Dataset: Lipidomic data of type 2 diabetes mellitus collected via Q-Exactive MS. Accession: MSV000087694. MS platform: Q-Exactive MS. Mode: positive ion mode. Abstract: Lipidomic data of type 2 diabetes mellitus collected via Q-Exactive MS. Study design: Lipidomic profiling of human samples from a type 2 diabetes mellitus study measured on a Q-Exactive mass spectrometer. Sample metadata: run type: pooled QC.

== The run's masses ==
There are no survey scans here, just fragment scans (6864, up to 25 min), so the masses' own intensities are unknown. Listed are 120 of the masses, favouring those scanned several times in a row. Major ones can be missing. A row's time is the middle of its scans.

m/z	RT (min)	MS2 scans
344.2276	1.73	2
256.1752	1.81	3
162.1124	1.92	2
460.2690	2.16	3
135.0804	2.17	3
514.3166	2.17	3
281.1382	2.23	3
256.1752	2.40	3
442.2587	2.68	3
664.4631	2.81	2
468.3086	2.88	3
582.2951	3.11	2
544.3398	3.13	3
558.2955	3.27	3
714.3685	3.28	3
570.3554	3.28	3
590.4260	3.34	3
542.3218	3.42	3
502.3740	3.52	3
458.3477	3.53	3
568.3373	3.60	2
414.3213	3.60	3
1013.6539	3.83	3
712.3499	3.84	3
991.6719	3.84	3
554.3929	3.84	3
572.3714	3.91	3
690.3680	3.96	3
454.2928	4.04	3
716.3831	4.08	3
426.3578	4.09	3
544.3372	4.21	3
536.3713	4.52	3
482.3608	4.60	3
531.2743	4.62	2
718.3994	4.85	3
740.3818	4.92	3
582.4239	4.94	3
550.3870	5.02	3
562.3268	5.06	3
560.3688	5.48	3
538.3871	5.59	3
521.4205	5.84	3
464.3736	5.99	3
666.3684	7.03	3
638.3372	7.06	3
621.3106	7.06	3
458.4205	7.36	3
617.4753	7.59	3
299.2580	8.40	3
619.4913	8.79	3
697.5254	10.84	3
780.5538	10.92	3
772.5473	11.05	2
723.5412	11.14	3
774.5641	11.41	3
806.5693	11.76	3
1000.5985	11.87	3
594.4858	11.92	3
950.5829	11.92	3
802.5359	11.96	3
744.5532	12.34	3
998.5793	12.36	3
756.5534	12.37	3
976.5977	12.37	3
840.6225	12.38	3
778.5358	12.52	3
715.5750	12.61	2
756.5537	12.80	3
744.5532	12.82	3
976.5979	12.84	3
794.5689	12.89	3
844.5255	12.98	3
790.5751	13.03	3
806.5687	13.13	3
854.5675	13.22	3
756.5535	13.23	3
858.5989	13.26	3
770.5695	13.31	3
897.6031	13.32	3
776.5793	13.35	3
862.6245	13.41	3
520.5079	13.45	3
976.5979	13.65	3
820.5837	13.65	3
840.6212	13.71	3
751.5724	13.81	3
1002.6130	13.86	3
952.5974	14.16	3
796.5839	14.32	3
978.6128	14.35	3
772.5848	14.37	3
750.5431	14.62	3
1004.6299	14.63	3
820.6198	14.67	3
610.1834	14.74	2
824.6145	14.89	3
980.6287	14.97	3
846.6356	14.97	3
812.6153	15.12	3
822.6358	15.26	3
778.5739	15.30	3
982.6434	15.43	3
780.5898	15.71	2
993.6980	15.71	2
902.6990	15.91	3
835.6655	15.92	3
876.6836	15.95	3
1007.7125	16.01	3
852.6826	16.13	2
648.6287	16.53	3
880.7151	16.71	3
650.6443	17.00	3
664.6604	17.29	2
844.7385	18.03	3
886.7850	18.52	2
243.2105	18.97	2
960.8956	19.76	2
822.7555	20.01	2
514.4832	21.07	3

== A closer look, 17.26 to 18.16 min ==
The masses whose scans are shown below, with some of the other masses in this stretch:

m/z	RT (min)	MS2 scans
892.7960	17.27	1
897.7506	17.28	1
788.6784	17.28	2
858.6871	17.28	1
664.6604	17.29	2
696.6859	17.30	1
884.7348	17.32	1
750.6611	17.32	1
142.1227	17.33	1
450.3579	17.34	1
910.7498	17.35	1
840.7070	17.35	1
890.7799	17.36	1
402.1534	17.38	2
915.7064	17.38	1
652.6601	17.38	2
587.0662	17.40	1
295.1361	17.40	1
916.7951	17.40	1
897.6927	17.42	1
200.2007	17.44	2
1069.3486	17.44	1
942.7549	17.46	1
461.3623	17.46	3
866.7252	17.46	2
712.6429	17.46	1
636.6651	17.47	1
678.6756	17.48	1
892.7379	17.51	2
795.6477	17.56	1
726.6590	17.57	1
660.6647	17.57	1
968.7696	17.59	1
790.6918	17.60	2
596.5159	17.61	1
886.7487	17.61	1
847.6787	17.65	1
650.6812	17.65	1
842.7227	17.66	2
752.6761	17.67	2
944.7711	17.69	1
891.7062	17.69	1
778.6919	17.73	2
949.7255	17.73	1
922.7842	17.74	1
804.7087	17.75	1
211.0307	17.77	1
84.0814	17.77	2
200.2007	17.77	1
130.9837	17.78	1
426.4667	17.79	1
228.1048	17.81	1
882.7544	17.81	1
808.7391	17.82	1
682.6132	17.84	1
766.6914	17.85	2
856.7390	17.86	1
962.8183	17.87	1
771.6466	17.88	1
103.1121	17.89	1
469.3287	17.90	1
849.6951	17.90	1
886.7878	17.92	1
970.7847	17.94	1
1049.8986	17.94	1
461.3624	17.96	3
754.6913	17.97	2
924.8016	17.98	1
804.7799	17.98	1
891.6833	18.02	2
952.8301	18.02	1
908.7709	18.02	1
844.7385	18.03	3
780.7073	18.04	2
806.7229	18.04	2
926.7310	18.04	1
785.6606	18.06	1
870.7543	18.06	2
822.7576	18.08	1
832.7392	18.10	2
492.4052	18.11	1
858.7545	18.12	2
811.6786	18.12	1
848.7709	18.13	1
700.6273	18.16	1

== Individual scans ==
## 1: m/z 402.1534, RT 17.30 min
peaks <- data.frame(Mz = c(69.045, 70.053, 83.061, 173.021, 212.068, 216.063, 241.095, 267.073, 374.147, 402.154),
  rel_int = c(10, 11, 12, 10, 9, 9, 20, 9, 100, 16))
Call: By mass alone: 83.061 C4H7N2+, 69.045 C3H5N2+.

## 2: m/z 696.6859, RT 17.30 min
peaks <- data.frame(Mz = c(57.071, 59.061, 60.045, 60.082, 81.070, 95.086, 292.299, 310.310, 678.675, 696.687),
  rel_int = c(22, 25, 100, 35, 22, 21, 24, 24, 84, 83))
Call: Likely formula C44H89NO4 ([M+H]+, ion C44H90NO4+).
Peaks: 57.071: C4H9+; 60.045: C2H6NO+; 60.082: C3H10N+; 81.070: C6H9+; 95.086: C7H11+; 696.687: C44H90NO4+ precursor

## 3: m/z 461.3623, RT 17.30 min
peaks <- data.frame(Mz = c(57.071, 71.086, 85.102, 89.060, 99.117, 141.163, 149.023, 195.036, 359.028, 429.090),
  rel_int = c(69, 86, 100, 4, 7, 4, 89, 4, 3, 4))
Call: [M+H]+ of C29H48O4; a weak lead is CC(C)CCCCCCCCOC(=O)c1ccccc1C(=O)OCCCCCCCC(C)C or something close to it. Class: Benzene and substituted derivatives.
Structure candidates for C29H48O4 [M+H]+, most likely first: CC(C)CCCCCCCCOC(=O)c1ccccc1C(=O)OCCCCCCCC(C)C (0.16); 1-O-decyl 2-O-undecyl benzene-1,2-dicarboxylate, CCCCCCCCCCCOC(=O)c1ccccc1C(=O)OCCCCCCCCCC (0.08); CC(C)CCCCCCCCCCOC(=O)c1ccccc1C(=O)OCCCCCC(C)C (0.05); 1-O-decyl 2-O-(9-methyldecyl) benzene-1,2-dicarboxylate, CCCCCCCCCCOC(=O)c1ccccc1C(=O)OCCCCCCCCC(C)C (0.04); 2-O-(8-methylnonyl) 1-O-undecyl benzene-1,2-dicarboxylate, CCCCCCCCCCCOC(=O)c1ccccc1C(=O)OCCCCCCCC(C)C (0.03); none of these (0.64)
Peaks: 57.071: C4H9+; 71.086: C5H11+; 85.102: C6H13+; 99.117: C7H15+; 141.163: C10H21+; 149.023: C8H5O3+

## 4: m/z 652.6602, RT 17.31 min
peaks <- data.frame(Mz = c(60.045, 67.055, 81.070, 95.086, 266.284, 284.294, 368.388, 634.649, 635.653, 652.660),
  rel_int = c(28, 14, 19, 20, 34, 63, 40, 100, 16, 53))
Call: Probably Cer 42:0;O2, C42H85NO3, as [M+H]+.

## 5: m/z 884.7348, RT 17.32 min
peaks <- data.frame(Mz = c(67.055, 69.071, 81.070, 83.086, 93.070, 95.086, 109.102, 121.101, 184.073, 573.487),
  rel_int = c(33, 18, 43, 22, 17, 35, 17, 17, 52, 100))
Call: By mass alone: 121.101 C9H13+, 109.102 C8H13+, 95.086 C7H11+, 93.070 C7H9+, 83.086 C6H11+, 81.070 C6H9+, 69.071 C5H9+.

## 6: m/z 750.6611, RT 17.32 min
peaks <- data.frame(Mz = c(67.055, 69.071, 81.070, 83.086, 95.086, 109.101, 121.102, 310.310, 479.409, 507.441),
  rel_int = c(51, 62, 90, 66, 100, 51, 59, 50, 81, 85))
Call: Level 3: TG 43:2 | C46H84O6 | [M+NH4]+. Sum composition; the individual chains are not resolved.
Peaks: 67.055: C5H7+; 69.071: C5H9+; 81.070: C6H9+; 83.086: C6H11+; 95.086: C7H11+; 109.101: C8H13+; 121.102: C9H13+; 507.441: C32H59O4+

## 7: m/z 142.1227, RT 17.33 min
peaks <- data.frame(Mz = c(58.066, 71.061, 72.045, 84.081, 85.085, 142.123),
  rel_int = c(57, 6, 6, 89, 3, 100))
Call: Likely formula C8H15NO ([M+H]+, ion C8H16NO+).
Peaks: 58.066: C3H8N+ (loss of C5H8O); 72.045: C3H6NO+ (loss of C5H10); 84.081: C5H10N+ (loss of C3H6O); 142.123: C8H16NO+ precursor

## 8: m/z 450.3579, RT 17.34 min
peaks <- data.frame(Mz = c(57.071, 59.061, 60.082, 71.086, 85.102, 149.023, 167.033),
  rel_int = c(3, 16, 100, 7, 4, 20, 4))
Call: Tentative composition C27H48NO4+. This ion alone may not settle the call.
Peaks: 71.086: C5H11+; 149.023: C8H5O3+

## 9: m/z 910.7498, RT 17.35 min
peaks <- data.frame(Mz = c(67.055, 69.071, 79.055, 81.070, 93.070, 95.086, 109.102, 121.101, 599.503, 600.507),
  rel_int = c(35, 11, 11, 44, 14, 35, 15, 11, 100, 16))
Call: Ion formula C57H100NO7+; adduct and structure open.
Peaks: 67.055: C5H7+; 69.071: C5H9+; 79.055: C6H7+; 81.070: C6H9+; 93.070: C7H9+; 95.086: C7H11+; 109.102: C8H13+; 121.101: C9H13+

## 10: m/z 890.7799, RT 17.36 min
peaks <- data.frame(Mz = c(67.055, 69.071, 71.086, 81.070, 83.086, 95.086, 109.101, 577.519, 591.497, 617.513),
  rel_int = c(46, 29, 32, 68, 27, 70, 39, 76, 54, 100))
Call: Ion formula C55H104NO7+; adduct and structure open. This scan alone may not settle the call.
Peaks: 67.055: C5H7+; 69.071: C5H9+; 71.086: C5H11+; 81.070: C6H9+; 83.086: C6H11+; 95.086: C7H11+; 109.101: C8H13+; 577.519: C37H69O4+

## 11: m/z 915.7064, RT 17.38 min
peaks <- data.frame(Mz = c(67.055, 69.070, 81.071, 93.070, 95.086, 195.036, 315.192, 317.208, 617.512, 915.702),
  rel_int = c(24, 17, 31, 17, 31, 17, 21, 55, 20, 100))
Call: By mass alone: 95.086 C7H11+, 93.070 C7H9+, 81.071 C6H9+, 69.070 C5H9+, 67.055 C5H7+.

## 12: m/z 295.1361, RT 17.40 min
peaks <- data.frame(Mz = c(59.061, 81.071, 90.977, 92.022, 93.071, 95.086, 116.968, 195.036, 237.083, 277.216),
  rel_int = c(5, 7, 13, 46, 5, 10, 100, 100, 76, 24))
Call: By mass alone: 95.086 C7H11+, 81.071 C6H9+.

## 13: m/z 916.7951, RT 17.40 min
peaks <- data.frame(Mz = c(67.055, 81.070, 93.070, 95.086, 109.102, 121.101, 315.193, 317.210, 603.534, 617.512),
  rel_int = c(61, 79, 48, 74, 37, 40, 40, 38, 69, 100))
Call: Tentative composition C57H106NO7+.
Peaks: 67.055: C5H7+; 81.070: C6H9+; 93.070: C7H9+; 95.086: C7H11+; 109.102: C8H13+; 121.101: C9H13+

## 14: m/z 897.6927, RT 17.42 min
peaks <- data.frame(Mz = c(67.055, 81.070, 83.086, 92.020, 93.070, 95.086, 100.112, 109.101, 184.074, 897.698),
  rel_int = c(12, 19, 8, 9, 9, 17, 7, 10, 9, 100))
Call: By mass alone: 109.101 C8H13+, 100.112 C6H14N+, 95.086 C7H11+, 93.070 C7H9+, 83.086 C6H11+, 81.070 C6H9+, 67.055 C5H7+.

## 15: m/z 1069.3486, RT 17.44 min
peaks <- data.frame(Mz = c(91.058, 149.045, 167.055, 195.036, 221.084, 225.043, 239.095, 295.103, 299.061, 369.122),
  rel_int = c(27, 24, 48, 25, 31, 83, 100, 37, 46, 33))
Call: Reads as siloxane background ion.

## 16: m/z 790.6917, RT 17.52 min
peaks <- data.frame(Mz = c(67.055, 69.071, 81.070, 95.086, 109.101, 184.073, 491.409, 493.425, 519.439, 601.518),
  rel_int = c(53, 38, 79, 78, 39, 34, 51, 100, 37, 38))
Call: Formula only (level 4): ion C49H92NO6+; adduct uncertain.
Peaks: 67.055: C5H7+; 69.071: C5H9+; 81.070: C6H9+; 95.086: C7H11+; 109.101: C8H13+

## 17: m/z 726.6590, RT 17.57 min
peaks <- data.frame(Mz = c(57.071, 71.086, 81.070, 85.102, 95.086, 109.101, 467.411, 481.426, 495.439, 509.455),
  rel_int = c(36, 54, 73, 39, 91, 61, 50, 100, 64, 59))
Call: Ion formula C44H88NO6+; adduct and structure open.
Peaks: 57.071: C4H9+; 71.086: C5H11+; 81.070: C6H9+; 85.102: C6H13+; 95.086: C7H11+; 109.101: C8H13+; 467.411: C29H55O4+; 481.426: C30H57O4+

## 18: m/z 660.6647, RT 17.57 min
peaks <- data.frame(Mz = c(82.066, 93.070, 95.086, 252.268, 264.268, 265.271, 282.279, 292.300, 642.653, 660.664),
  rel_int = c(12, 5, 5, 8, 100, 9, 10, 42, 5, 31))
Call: [M+H-H2O]+ of Cer 44:1;O2, C44H87NO3 (rule-based lipid annotation). Sum composition; the individual chains are not resolved.
Peaks: 82.066: C5H8N+; 93.070: C7H9+; 95.086: C7H11+; 660.664: C44H86NO2+ precursor

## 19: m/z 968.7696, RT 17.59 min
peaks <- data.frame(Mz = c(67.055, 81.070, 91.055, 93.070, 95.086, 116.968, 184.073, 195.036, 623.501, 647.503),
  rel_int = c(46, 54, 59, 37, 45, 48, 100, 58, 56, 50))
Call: Precursor ion composition C63H102NO6+; no structure assigned.
Peaks: 67.055: C5H7+; 81.070: C6H9+; 91.055: C7H7+; 93.070: C7H9+; 95.086: C7H11+

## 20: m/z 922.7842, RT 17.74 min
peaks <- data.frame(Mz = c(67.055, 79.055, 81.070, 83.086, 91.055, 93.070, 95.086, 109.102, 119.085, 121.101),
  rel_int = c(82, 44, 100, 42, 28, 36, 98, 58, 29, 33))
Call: Tentative composition C59H104NO6+.
Peaks: 67.055: C5H7+; 79.055: C6H7+; 81.070: C6H9+; 83.086: C6H11+; 91.055: C7H7+; 93.070: C7H9+; 95.086: C7H11+; 109.102: C8H13+; 119.085: C9H11+; 121.101: C9H13+

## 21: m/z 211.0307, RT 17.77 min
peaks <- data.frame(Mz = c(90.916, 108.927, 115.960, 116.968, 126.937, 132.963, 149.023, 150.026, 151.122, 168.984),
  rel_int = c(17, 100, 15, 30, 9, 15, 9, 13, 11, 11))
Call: Reads as inorganic or metal-containing ion.

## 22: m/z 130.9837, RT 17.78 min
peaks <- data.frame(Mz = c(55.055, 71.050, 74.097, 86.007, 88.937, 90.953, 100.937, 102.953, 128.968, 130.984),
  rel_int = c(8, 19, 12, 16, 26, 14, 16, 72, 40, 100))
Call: Mass differences fit C2H4 to 102.953, C3H6 to 88.937.

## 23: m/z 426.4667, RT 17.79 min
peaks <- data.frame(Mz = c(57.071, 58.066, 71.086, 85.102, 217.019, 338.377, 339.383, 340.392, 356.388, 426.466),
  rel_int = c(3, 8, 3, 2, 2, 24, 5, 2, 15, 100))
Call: Ion formula C28H60NO+; adduct and structure open.

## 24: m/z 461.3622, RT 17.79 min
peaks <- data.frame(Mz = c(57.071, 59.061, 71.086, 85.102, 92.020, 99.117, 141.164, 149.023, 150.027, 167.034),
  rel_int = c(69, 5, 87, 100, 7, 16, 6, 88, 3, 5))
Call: [M+H]+ of C29H48O4; a weak lead is CC(C)CCCCCCCCOC(=O)c1ccccc1C(=O)OCCCCCCCC(C)C or something close to it.
Structure candidates for C29H48O4 [M+H]+, most likely first: CC(C)CCCCCCCCOC(=O)c1ccccc1C(=O)OCCCCCCCC(C)C (0.16); 1-O-decyl 2-O-undecyl benzene-1,2-dicarboxylate, CCCCCCCCCCCOC(=O)c1ccccc1C(=O)OCCCCCCCCCC (0.08); CC(C)CCCCCCCCCCOC(=O)c1ccccc1C(=O)OCCCCCC(C)C (0.05); 1-O-decyl 2-O-(9-methyldecyl) benzene-1,2-dicarboxylate, CCCCCCCCCCOC(=O)c1ccccc1C(=O)OCCCCCCCCC(C)C (0.04); 2-O-(8-methylnonyl) 1-O-undecyl benzene-1,2-dicarboxylate, CCCCCCCCCCCOC(=O)c1ccccc1C(=O)OCCCCCCCC(C)C (0.03); none of these (0.64)
Peaks: 57.071: C4H9+; 71.086: C5H11+; 85.102: C6H13+; 99.117: C7H15+; 141.164: C10H21+; 149.023: C8H5O3+; 167.034: C8H7O4+

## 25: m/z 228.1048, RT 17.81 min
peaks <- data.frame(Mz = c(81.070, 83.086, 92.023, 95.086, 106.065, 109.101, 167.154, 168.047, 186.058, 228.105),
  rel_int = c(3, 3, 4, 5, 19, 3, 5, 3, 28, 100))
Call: Tentative composition C11H18NO2S+. The call may need more than this one scan.
Peaks: 81.070: C6H9+; 83.086: C6H11+; 95.086: C7H11+; 106.065: C7H8N+; 109.101: C8H13+; 186.058: C8H12NO2S+ (loss of C3H6); 228.105: C11H18NO2S+ precursor

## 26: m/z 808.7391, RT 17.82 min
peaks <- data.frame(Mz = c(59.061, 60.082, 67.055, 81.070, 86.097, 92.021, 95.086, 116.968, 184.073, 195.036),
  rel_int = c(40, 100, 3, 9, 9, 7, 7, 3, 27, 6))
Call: Ion formula C50H98NO6+; adduct and structure open. Class: Glycerolipids.
Peaks: 81.070: C6H9+; 95.086: C7H11+

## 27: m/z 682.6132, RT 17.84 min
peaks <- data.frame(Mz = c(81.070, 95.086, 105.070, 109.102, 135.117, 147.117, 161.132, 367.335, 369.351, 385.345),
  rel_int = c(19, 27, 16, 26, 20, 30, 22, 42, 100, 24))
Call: Likely formula C45H76O3 ([M+NH4]+, ion C45H80NO3+).
Peaks: 81.070: C6H9+; 95.086: C7H11+; 105.070: C8H9+; 109.102: C8H13+; 135.117: C10H15+; 147.117: C11H15+; 161.132: C12H17+

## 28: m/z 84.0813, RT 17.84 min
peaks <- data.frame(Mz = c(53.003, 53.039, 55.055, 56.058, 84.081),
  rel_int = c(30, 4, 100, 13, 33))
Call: Tentative composition C5H10N+.
Peaks: 55.055: C4H7+ (loss of CH3N); 84.081: C5H10N+ precursor

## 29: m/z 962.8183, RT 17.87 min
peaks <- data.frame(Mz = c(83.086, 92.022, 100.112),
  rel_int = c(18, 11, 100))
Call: Tentative composition C62H108NO6+.
Peaks: 83.086: C6H11+

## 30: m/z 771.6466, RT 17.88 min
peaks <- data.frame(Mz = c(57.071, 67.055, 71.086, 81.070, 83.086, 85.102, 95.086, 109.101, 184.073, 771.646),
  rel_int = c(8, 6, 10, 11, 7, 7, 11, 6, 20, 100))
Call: By mass alone: 109.101 C8H13+, 95.086 C7H11+, 85.102 C6H13+, 83.086 C6H11+, 81.070 C6H9+, 71.086 C5H11+, 67.055 C5H7+.

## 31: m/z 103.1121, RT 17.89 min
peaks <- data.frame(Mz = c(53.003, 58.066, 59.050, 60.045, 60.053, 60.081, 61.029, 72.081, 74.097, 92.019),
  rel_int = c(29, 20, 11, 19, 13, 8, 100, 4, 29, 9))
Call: By mass alone: 74.097 C4H12N+, 60.081 C3H10N+, 59.050 C3H7O+.

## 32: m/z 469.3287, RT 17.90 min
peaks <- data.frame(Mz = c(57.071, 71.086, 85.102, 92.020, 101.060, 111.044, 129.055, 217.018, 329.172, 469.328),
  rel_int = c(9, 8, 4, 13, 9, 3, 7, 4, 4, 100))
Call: By mass alone: 129.055 C6H9O3+, 111.044 C6H7O2+, 101.060 C5H9O2+, 85.102 C6H13+, 71.086 C5H11+.

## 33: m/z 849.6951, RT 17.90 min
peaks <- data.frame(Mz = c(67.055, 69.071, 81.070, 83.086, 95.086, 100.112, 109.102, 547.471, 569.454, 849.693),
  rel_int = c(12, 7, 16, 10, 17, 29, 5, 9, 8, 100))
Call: Ion formula C53H94NaO6+; adduct and structure open. Class: Glycerolipids.
Peaks: 67.055: C5H7+; 69.071: C5H9+; 81.070: C6H9+; 83.086: C6H11+; 95.086: C7H11+; 109.102: C8H13+; 547.471: C33H64NaO4+; 849.693: C53H94NaO6+ precursor

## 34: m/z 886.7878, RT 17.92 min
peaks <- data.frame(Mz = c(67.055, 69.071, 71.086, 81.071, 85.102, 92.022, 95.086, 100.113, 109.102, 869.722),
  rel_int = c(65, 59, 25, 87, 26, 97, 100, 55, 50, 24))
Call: Tentative composition C56H104NO6+. Class: Glycerolipids. This scan alone may not settle the call.
Peaks: 67.055: C5H7+; 69.071: C5H9+; 71.086: C5H11+; 81.071: C6H9+; 85.102: C6H13+; 95.086: C7H11+; 109.102: C8H13+

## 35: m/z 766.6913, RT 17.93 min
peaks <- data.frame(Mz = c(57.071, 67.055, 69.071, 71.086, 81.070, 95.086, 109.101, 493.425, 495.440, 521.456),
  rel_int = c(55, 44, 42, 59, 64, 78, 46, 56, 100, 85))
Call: Level 3: TG 44:1 | C47H88O6 | [M+NH4]+. Only the total of carbons and double bonds is known.
Peaks: 57.071: C4H9+; 67.055: C5H7+; 69.071: C5H9+; 71.086: C5H11+; 81.070: C6H9+; 95.086: C7H11+; 109.101: C8H13+; 493.425: C31H57O4+

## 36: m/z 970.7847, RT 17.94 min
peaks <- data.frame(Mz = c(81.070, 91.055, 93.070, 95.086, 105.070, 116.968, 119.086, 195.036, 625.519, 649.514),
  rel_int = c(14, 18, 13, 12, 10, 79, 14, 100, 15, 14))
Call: Ion formula C63H104NO6+; adduct and structure open. Much of the strong signal is not assigned to this ion.

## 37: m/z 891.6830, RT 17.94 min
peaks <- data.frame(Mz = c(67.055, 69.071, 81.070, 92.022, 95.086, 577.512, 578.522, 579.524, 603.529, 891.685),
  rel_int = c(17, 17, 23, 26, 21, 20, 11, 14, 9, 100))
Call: Ion formula C55H96KO6+; adduct and structure open. Class: Glycerolipids. This ion alone may not settle the call.
Peaks: 67.055: C5H7+; 69.071: C5H9+; 81.070: C6H9+; 95.086: C7H11+; 577.512: C39H70K+; 578.522: C39H71K+•; 603.529: C41H72K+; 891.685: C55H96KO6+ precursor

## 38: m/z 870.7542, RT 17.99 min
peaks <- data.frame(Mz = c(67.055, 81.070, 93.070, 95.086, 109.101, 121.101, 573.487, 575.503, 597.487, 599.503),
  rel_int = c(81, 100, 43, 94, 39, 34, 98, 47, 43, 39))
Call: Lipid: TG 52:5 (C55H96O6, [M+NH4]+).
Peaks: 67.055: C5H7+; 81.070: C6H9+; 93.070: C7H9+; 95.086: C7H11+; 109.101: C8H13+; 121.101: C9H13+; 599.503: C39H67O4+

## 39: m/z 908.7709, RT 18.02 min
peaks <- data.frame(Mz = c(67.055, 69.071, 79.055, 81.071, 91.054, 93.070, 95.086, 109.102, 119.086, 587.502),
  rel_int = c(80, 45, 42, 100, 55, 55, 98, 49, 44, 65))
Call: Tentative composition C58H102NO6+.
Peaks: 67.055: C5H7+; 69.071: C5H9+; 79.055: C6H7+; 81.071: C6H9+; 91.054: C7H7+; 93.070: C7H9+; 95.086: C7H11+; 109.102: C8H13+; 119.086: C9H11+

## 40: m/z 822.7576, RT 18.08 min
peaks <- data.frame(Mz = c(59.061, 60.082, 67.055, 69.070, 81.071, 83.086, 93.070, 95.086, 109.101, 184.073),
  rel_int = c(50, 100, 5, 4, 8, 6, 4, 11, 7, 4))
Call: Ion formula C51H100NO6+; adduct and structure open. Class: Glycerolipids.
Peaks: 67.055: C5H7+; 69.070: C5H9+; 81.071: C6H9+; 83.086: C6H11+; 93.070: C7H9+; 95.086: C7H11+; 109.101: C8H13+

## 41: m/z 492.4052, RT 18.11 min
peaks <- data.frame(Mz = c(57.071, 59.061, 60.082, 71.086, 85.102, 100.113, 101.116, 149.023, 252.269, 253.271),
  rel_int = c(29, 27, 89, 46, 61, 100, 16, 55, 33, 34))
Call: Tentative composition C30H54NO4+. The call may need more than this one scan.
Peaks: 57.071: C4H9+; 71.086: C5H11+; 85.102: C6H13+; 149.023: C8H5O3+; 252.269: C17H34N+

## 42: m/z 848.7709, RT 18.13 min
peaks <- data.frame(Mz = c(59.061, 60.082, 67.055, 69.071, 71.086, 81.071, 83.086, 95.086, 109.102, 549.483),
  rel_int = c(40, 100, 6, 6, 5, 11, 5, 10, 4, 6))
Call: Ion formula C53H102NO6+; adduct and structure open.
Peaks: 67.055: C5H7+; 69.071: C5H9+; 71.086: C5H11+; 81.071: C6H9+; 83.086: C6H11+; 95.086: C7H11+; 109.102: C8H13+

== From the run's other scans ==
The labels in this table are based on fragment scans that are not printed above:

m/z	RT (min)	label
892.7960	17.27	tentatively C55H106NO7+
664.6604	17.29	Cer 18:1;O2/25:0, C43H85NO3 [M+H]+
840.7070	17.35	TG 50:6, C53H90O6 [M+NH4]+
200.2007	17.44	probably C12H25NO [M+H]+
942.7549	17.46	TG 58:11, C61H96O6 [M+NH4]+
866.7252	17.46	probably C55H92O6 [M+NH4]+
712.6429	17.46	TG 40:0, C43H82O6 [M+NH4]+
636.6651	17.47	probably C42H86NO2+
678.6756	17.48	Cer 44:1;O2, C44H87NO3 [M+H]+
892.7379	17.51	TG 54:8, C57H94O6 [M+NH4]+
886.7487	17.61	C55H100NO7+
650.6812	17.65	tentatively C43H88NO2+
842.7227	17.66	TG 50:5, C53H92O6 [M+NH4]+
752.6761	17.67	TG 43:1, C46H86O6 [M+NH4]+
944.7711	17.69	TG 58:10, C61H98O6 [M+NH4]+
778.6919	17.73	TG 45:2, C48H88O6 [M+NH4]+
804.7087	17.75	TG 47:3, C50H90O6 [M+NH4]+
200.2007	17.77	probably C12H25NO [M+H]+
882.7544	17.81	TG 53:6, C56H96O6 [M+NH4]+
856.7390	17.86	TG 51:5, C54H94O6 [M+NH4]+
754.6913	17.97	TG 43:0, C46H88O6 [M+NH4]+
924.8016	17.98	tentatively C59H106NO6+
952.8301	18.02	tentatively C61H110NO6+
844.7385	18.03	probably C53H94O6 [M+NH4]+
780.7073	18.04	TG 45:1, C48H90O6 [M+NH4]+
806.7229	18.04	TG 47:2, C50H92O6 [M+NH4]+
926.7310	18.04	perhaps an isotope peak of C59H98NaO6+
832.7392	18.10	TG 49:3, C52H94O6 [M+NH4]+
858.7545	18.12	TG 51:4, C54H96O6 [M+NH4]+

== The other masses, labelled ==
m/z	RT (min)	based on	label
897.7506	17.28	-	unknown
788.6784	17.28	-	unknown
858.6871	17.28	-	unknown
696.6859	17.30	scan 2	probably C44H89NO4 [M+H]+
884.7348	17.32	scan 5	unknown
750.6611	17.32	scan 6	TG 43:2, C46H84O6 [M+NH4]+
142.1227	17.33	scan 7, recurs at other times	probably C8H15NO [M+H]+ (perhaps background, or a peak's tail)
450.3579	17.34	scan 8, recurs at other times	tentatively C27H48NO4+ (perhaps background, or a peak's tail)
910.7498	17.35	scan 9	C57H100NO7+
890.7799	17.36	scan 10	probably C55H104NO7+
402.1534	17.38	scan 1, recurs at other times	unknown (perhaps background, or a peak's tail)
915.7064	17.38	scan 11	unknown
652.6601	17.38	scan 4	likely Cer 42:0;O2, C42H85NO3 [M+H]+
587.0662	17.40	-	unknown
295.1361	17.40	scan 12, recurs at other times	unknown (perhaps background, or a peak's tail)
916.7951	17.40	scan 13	tentatively C57H106NO7+
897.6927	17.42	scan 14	unknown
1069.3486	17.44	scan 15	probably a siloxane background ion
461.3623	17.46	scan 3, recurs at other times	tentatively CC(C)CCCCCCCCOC(=O)c1ccccc1C(=O)OCCCCCCCC(C)C or an isomer, C29H48O4 [M+H]+, usually a lab contaminant (perhaps background, or a peak's tail)
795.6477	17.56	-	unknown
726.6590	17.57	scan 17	C44H88NO6+
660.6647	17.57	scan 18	Cer 44:1;O2, C44H87NO3 [M+H-H2O]+
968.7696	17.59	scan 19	C63H102NO6+
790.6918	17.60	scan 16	C49H92NO6+
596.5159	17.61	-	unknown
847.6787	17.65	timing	probably [M+Na]+ of the molecule that gives 842.7227 (TG 50:5)
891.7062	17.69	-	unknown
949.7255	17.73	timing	probably [M+Na]+ of the molecule that gives 944.7711 (TG 58:10)
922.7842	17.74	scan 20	tentatively C59H104NO6+
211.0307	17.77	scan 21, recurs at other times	probably an inorganic or metal-containing ion (perhaps background, or a peak's tail)
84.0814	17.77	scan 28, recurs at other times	tentatively C5H10N+ (perhaps background, or a peak's tail)
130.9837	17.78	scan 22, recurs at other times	unknown (perhaps background, or a peak's tail)
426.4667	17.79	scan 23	probably C28H60NO+
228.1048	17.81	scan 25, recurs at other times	tentatively C11H18NO2S+ (perhaps background, or a peak's tail)
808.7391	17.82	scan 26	C50H98NO6+
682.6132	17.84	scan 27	probably C45H76O3 [M+NH4]+
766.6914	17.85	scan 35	TG 44:1, C47H88O6 [M+NH4]+
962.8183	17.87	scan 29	tentatively C62H108NO6+
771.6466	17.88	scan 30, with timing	probably [M+Na]+ of the molecule that gives 766.6914 (TG 44:1)
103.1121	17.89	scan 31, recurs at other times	unknown (perhaps background, or a peak's tail)
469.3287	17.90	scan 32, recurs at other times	unknown (perhaps background, or a peak's tail)
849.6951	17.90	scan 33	C53H94NaO6+
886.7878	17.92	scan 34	tentatively C56H104NO6+
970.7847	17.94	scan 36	probably C63H104NO6+ (the spectrum may be mixed)
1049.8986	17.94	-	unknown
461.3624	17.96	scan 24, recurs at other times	tentatively CC(C)CCCCCCCCOC(=O)c1ccccc1C(=O)OCCCCCCCC(C)C or an isomer, C29H48O4 [M+H]+, usually a lab contaminant (perhaps background, or a peak's tail)
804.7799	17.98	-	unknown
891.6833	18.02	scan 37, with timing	probably [M+K]+ of the molecule that gives 870.7543 (TG 52:5)
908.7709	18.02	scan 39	tentatively C58H102NO6+
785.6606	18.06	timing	probably [M+Na]+ of the molecule that gives 780.7073 (TG 45:1)
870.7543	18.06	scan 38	TG 52:5, C55H96O6 [M+NH4]+
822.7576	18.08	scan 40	C51H100NO6+
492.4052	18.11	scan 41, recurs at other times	tentatively C30H54NO4+ (perhaps background, or a peak's tail)
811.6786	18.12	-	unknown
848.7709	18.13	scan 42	C53H102NO6+
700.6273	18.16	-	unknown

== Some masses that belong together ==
- At 17.66 min, 2 masses probably come from one molecule, TG 50:5 (C53H92O6): 842.7227 [M+NH4]+ and 847.6787 [M+Na]+.
- At 17.69 min, 2 masses probably come from one molecule, TG 58:10 (C61H98O6): 944.7711 [M+NH4]+ and 949.7255 [M+Na]+.
- At 17.85 min, 2 masses probably come from one molecule, TG 44:1 (C47H88O6): 766.6914 [M+NH4]+ and 771.6466 [M+Na]+.
- At 18.04 min, 2 masses probably come from one molecule, TG 45:1 (C48H90O6): 780.7073 [M+NH4]+ and 785.6606 [M+Na]+.
- At 18.06 min, 2 masses probably come from one molecule, TG 52:5 (C55H96O6): 870.7543 [M+NH4]+ and 891.6833 [M+K]+.